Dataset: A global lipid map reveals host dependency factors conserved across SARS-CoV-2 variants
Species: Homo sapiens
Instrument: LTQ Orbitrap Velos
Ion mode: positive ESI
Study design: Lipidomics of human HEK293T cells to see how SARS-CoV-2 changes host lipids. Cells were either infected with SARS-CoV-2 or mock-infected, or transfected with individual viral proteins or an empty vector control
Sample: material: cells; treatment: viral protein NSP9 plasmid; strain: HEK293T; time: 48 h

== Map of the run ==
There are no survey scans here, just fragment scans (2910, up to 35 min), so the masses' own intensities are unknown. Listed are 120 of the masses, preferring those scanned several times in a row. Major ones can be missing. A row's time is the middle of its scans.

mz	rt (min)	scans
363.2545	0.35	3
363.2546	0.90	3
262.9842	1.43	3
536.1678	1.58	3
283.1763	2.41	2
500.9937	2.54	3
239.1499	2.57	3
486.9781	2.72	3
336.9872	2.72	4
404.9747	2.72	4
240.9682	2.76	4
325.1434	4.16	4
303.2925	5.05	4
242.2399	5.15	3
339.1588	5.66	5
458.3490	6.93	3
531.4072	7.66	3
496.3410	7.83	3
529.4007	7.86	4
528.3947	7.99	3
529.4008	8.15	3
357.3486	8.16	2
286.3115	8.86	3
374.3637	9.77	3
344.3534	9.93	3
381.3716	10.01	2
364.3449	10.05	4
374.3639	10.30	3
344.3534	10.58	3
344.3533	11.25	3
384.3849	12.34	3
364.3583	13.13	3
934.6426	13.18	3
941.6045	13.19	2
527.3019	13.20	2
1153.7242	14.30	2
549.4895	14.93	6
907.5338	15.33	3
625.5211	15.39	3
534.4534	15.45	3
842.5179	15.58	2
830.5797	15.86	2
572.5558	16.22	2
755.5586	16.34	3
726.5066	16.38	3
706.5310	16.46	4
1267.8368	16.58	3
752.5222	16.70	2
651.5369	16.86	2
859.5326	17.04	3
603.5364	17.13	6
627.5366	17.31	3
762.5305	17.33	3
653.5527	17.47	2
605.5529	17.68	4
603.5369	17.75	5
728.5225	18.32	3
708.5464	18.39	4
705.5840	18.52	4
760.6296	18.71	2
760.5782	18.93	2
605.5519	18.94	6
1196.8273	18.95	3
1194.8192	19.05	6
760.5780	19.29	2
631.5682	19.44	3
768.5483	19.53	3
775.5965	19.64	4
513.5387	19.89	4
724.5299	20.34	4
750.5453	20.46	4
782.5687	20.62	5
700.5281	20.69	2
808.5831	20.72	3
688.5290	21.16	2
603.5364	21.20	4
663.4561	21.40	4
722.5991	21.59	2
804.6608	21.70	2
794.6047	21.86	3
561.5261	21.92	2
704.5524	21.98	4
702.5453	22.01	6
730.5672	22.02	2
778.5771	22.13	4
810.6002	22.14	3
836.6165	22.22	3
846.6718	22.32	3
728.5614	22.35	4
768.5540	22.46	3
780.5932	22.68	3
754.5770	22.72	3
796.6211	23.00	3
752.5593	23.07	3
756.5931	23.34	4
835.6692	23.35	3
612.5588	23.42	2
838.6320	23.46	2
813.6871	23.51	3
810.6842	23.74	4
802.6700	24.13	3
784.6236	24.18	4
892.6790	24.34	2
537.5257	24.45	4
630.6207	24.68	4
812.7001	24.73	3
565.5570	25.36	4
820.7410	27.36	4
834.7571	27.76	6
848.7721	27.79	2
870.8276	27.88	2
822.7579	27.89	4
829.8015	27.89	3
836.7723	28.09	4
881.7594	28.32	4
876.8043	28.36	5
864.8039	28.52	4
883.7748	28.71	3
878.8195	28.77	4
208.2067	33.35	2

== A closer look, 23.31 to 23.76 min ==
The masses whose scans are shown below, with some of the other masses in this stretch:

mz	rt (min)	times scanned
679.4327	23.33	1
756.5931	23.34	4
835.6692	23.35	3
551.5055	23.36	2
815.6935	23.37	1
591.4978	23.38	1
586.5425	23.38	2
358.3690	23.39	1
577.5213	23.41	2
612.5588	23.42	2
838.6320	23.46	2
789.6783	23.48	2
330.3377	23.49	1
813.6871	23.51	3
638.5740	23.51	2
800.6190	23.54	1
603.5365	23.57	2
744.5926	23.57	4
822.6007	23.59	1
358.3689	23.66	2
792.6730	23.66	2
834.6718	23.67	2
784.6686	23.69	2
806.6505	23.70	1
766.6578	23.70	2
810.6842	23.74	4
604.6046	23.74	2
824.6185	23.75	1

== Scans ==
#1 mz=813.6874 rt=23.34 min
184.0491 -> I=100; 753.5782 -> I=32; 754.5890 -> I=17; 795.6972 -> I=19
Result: Ion formula probably C47H94N2O6P+.

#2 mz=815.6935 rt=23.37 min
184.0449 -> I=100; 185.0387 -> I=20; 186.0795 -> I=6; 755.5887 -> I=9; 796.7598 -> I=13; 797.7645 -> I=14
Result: Tentatively the lipid SM 42:2;O2 (C47H93N2O6P, [M+H]+). What was isolated is the M+2 isotope of that ion. Estimated probability 0.63.

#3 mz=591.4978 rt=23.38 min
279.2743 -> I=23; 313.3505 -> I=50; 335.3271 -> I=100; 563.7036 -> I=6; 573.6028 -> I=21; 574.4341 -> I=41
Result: The ion is C35H68NaO5+. This ion alone may not settle the call.

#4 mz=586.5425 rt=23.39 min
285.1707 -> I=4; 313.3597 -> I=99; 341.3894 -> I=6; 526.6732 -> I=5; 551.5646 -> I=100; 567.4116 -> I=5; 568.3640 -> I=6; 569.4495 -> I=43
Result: The ion is C35H72NO5+. This scan alone may not settle the call. Much of the strong signal is not assigned to this ion.

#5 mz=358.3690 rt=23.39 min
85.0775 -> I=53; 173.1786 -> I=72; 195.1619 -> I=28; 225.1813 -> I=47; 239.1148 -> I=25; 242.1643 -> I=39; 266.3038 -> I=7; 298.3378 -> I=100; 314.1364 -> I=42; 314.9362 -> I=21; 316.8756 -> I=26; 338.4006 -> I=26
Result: Ion formula probably C22H48NO2+.

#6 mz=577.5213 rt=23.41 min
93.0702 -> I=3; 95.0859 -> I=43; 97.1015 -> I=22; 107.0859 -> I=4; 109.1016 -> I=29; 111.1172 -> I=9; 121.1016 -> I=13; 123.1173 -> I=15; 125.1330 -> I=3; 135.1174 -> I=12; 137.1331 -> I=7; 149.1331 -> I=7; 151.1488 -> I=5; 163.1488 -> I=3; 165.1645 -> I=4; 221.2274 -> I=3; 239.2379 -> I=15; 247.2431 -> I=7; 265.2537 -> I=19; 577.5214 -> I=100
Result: The ion is C37H69O4+. Estimated probability 1.00.
Fragment ions:
  93.0702 C7H9+
  95.0859 C7H11+
  97.1015 C7H13+
  107.0859 C8H11+
  109.1016 C8H13+
  111.1172 C8H15+
  121.1016 C9H13+
  123.1173 C9H15+
  125.1330 C9H17+
  135.1174 C10H15+
  137.1331 C10H17+
  149.1331 C11H17+
  151.1488 C11H19+
  163.1488 C12H19+
  165.1645 C12H21+
  221.2274 C16H29+
  239.2379 C16H31O+
  247.2431 C18H31+
  265.2537 C18H33O+
  577.5214 precursor

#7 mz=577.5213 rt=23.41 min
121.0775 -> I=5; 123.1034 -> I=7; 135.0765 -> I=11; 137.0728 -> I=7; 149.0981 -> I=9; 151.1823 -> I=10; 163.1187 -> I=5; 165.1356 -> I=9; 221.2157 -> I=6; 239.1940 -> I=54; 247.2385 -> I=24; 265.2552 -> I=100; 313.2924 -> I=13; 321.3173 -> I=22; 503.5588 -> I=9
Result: Ion formula probably C37H69O4+. This scan alone may not settle the call.

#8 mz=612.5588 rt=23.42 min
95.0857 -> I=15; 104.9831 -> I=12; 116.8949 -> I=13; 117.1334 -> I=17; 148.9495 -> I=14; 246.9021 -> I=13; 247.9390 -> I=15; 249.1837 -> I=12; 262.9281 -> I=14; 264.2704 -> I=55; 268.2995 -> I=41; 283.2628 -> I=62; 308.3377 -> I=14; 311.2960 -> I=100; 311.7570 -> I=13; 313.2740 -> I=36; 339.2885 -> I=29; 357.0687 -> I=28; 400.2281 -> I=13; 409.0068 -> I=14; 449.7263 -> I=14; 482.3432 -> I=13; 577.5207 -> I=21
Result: [M+NH4]+ of DG 16:0_18:1, C37H70O5 (rule-based lipid annotation).
Fragment ions:
  95.0857 C7H11+
  104.9831 C2HO5+
  264.2704 C18H34N+
  311.2960 C20H39O2+
  313.2740 C19H37O3+
  577.5207 C37H69O4+ loss of H2O + NH3

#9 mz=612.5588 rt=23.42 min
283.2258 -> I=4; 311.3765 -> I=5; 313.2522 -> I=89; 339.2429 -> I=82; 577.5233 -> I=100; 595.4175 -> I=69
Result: Ion formula probably C37H74NO5+.

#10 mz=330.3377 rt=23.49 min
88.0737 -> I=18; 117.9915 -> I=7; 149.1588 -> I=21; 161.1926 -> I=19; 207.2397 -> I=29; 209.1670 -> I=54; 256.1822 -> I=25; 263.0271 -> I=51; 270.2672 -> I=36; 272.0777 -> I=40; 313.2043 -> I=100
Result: Ion formula probably C20H44NO2+. Much of the strong signal is not assigned to this ion.

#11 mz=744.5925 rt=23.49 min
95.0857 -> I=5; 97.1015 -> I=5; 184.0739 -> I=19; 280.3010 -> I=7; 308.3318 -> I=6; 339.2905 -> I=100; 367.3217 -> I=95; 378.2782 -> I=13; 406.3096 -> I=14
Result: Likely formula C42H82NO7P ([M+H]+, ion C42H83NO7P+). Estimated probability 0.99.
Fragment ions:
  95.0857 C7H11+
  97.1015 C7H13+
  184.0739 C5H15NO4P+
  280.3010 C19H38N+
  308.3318 C21H42N+
  339.2905 C21H39O3+
  367.3217 C23H43O3+
  378.2782 C19H41NO4P+
  406.3096 C21H45NO4P+

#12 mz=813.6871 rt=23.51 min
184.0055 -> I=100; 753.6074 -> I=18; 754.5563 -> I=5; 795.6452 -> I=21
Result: Ion formula probably C47H94N2O6P+. This scan alone may not settle the call.

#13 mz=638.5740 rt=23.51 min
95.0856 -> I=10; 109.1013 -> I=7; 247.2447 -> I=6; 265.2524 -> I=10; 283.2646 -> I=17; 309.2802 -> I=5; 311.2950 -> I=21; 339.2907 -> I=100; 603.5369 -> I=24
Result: DG 18:1_18:1, C39H72O5, [M+NH4]+; diacylglycerol by its class-specific fragments.
Fragment ions:
  95.0856 C7H11+
  109.1013 C8H13+
  283.2646 C18H35O2+
  309.2802 C20H37O2+
  311.2950 C20H39O2+
  339.2907 C21H39O3+
  603.5369 C39H71O4+ loss of H2O + NH3

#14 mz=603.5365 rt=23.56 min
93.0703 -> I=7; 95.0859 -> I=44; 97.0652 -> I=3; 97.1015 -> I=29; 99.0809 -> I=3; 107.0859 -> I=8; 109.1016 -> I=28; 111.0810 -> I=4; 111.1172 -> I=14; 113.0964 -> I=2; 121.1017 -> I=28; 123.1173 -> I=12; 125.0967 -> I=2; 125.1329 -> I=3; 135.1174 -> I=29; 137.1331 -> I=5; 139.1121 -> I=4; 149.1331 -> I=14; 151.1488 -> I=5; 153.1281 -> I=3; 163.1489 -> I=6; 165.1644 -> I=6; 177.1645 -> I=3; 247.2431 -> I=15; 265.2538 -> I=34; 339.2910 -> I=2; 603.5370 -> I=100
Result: Appears at about the same time as scan 13, and together they fit one molecule, C39H72O5, as [M+NH4]+ there and [M+H-H2O]+ here. That would make the ion C39H71O4+.
Fragment ions:
  93.0703 C7H9+
  95.0859 C7H11+
  97.0652 C6H9O+
  97.1015 C7H13+
  99.0809 C6H11O+
  107.0859 C8H11+
  109.1016 C8H13+
  111.0810 C7H11O+
  111.1172 C8H15+
  113.0964 C7H13O+
  121.1017 C9H13+
  123.1173 C9H15+
  125.0967 C8H13O+
  125.1329 C9H17+
  135.1174 C10H15+
  137.1331 C10H17+
  139.1121 C9H15O+
  149.1331 C11H17+
  151.1488 C11H19+
  153.1281 C10H17O+
  163.1489 C12H19+
  165.1644 C12H21+
  177.1645 C13H21+
  247.2431 C18H31+
  265.2538 C18H33O+
  339.2910 C21H39O3+
  603.5370 precursor

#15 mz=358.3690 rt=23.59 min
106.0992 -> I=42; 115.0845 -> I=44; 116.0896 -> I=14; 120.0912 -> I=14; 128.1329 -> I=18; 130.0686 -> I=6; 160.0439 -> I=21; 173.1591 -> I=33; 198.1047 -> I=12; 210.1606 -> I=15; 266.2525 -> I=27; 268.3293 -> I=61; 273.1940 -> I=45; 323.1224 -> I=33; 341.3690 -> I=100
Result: Ion formula probably C22H48NO2+. This scan alone may not settle the call.

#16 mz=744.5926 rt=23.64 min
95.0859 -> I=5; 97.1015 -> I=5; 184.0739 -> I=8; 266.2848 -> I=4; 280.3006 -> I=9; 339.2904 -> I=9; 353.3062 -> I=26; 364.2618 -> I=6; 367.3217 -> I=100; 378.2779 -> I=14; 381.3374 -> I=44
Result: Likely formula C42H82NO7P ([M+H]+, ion C42H83NO7P+). Estimated probability 1.00.
Fragment ions:
  95.0859 C7H11+
  97.1015 C7H13+
  184.0739 C5H15NO4P+
  266.2848 C18H36N+
  280.3006 C19H38N+
  339.2904 C21H39O3+
  353.3062 C22H41O3+
  364.2618 C18H39NO4P+
  367.3217 C23H43O3+
  378.2779 C19H41NO4P+
  381.3374 C24H45O3+

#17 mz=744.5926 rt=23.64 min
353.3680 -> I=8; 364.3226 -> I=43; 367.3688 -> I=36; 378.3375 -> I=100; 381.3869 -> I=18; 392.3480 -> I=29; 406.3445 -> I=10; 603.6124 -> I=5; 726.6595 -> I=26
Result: Likely formula C42H82NO7P ([M+H]+, ion C42H83NO7P+). This scan alone may not settle the call. Estimated probability 0.71.
Fragment ions:
  364.3226 C23H42NO2+
  378.3375 C24H44NO2+
  406.3445 C26H46O3+•

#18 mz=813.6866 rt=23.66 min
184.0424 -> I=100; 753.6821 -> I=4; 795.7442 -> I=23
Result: Ion formula probably C47H94N2O6P+. This scan alone may not settle the call.

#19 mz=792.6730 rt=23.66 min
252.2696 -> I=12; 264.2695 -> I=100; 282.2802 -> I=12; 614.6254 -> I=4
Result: Likely the lipid HexCer 42:2;O2 (C48H91NO8, [M+H-H2O]+). Estimated probability 0.82.
Fragment ions:
  252.2696 C17H34N+
  264.2695 C18H34N+
  282.2802 C18H36NO+
  614.6254 C42H80NO+ loss of C6H10O6

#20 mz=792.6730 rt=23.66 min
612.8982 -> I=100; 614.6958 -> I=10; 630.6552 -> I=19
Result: The ion is C48H90NO7+. This scan alone may not settle the call. Much of the strong signal is not assigned to this ion.

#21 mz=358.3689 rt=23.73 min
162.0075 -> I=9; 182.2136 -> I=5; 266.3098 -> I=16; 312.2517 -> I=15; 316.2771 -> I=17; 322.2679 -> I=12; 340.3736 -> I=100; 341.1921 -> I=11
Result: Ion formula probably C22H48NO2+.

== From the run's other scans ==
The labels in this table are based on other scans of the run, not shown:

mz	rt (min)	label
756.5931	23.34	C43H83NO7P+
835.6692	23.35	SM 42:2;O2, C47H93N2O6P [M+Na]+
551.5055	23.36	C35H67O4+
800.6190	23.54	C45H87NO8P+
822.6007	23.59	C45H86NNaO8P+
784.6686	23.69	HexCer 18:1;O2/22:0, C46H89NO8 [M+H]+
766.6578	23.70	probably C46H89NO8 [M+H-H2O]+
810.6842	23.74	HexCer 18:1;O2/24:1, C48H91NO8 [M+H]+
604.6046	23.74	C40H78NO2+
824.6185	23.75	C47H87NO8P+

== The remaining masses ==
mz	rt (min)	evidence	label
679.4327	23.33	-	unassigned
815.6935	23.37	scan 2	perhaps an isotope peak of C47H94N2O6P+
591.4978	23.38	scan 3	probably C35H68NaO5+
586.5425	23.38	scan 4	probably C35H72NO5+ (the spectrum may be mixed)
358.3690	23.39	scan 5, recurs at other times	tentatively C22H48NO2+ (perhaps background, or a peak's tail)
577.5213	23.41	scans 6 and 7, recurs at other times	C37H69O4+ (perhaps background, or a peak's tail)
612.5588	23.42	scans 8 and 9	DG 16:0_18:1, C37H70O5 [M+NH4]+
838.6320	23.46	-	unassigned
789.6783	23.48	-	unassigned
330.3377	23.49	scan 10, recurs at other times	tentatively C20H44NO2+ (the spectrum may be mixed) (perhaps background, or a peak's tail)
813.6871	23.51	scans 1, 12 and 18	tentatively C47H94N2O6P+
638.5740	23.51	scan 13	DG 18:1_18:1, C39H72O5 [M+NH4]+
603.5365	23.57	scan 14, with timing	probably [M+H-H2O]+ of the molecule that gives 638.5740 (DG 18:1_18:1)
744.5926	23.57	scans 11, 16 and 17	probably C42H82NO7P [M+H]+
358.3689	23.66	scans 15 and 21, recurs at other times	tentatively C22H48NO2+ (perhaps background, or a peak's tail)
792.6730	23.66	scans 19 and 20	likely HexCer 42:2;O2, C48H91NO8 [M+H-H2O]+
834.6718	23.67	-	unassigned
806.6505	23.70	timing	probably [M+Na]+ of the molecule that gives 784.6686 (HexCer 18:1;O2/22:0)

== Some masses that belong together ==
- At 23.51 min, 2 masses probably come from one molecule, DG 18:1_18:1 (C39H72O5): 638.5740 [M+NH4]+ and 603.5365 [M+H-H2O]+.
- At 23.69 min, 2 masses probably come from one molecule, HexCer 18:1;O2/22:0 (C46H89NO8): 784.6686 [M+H]+ and 806.6505 [M+Na]+.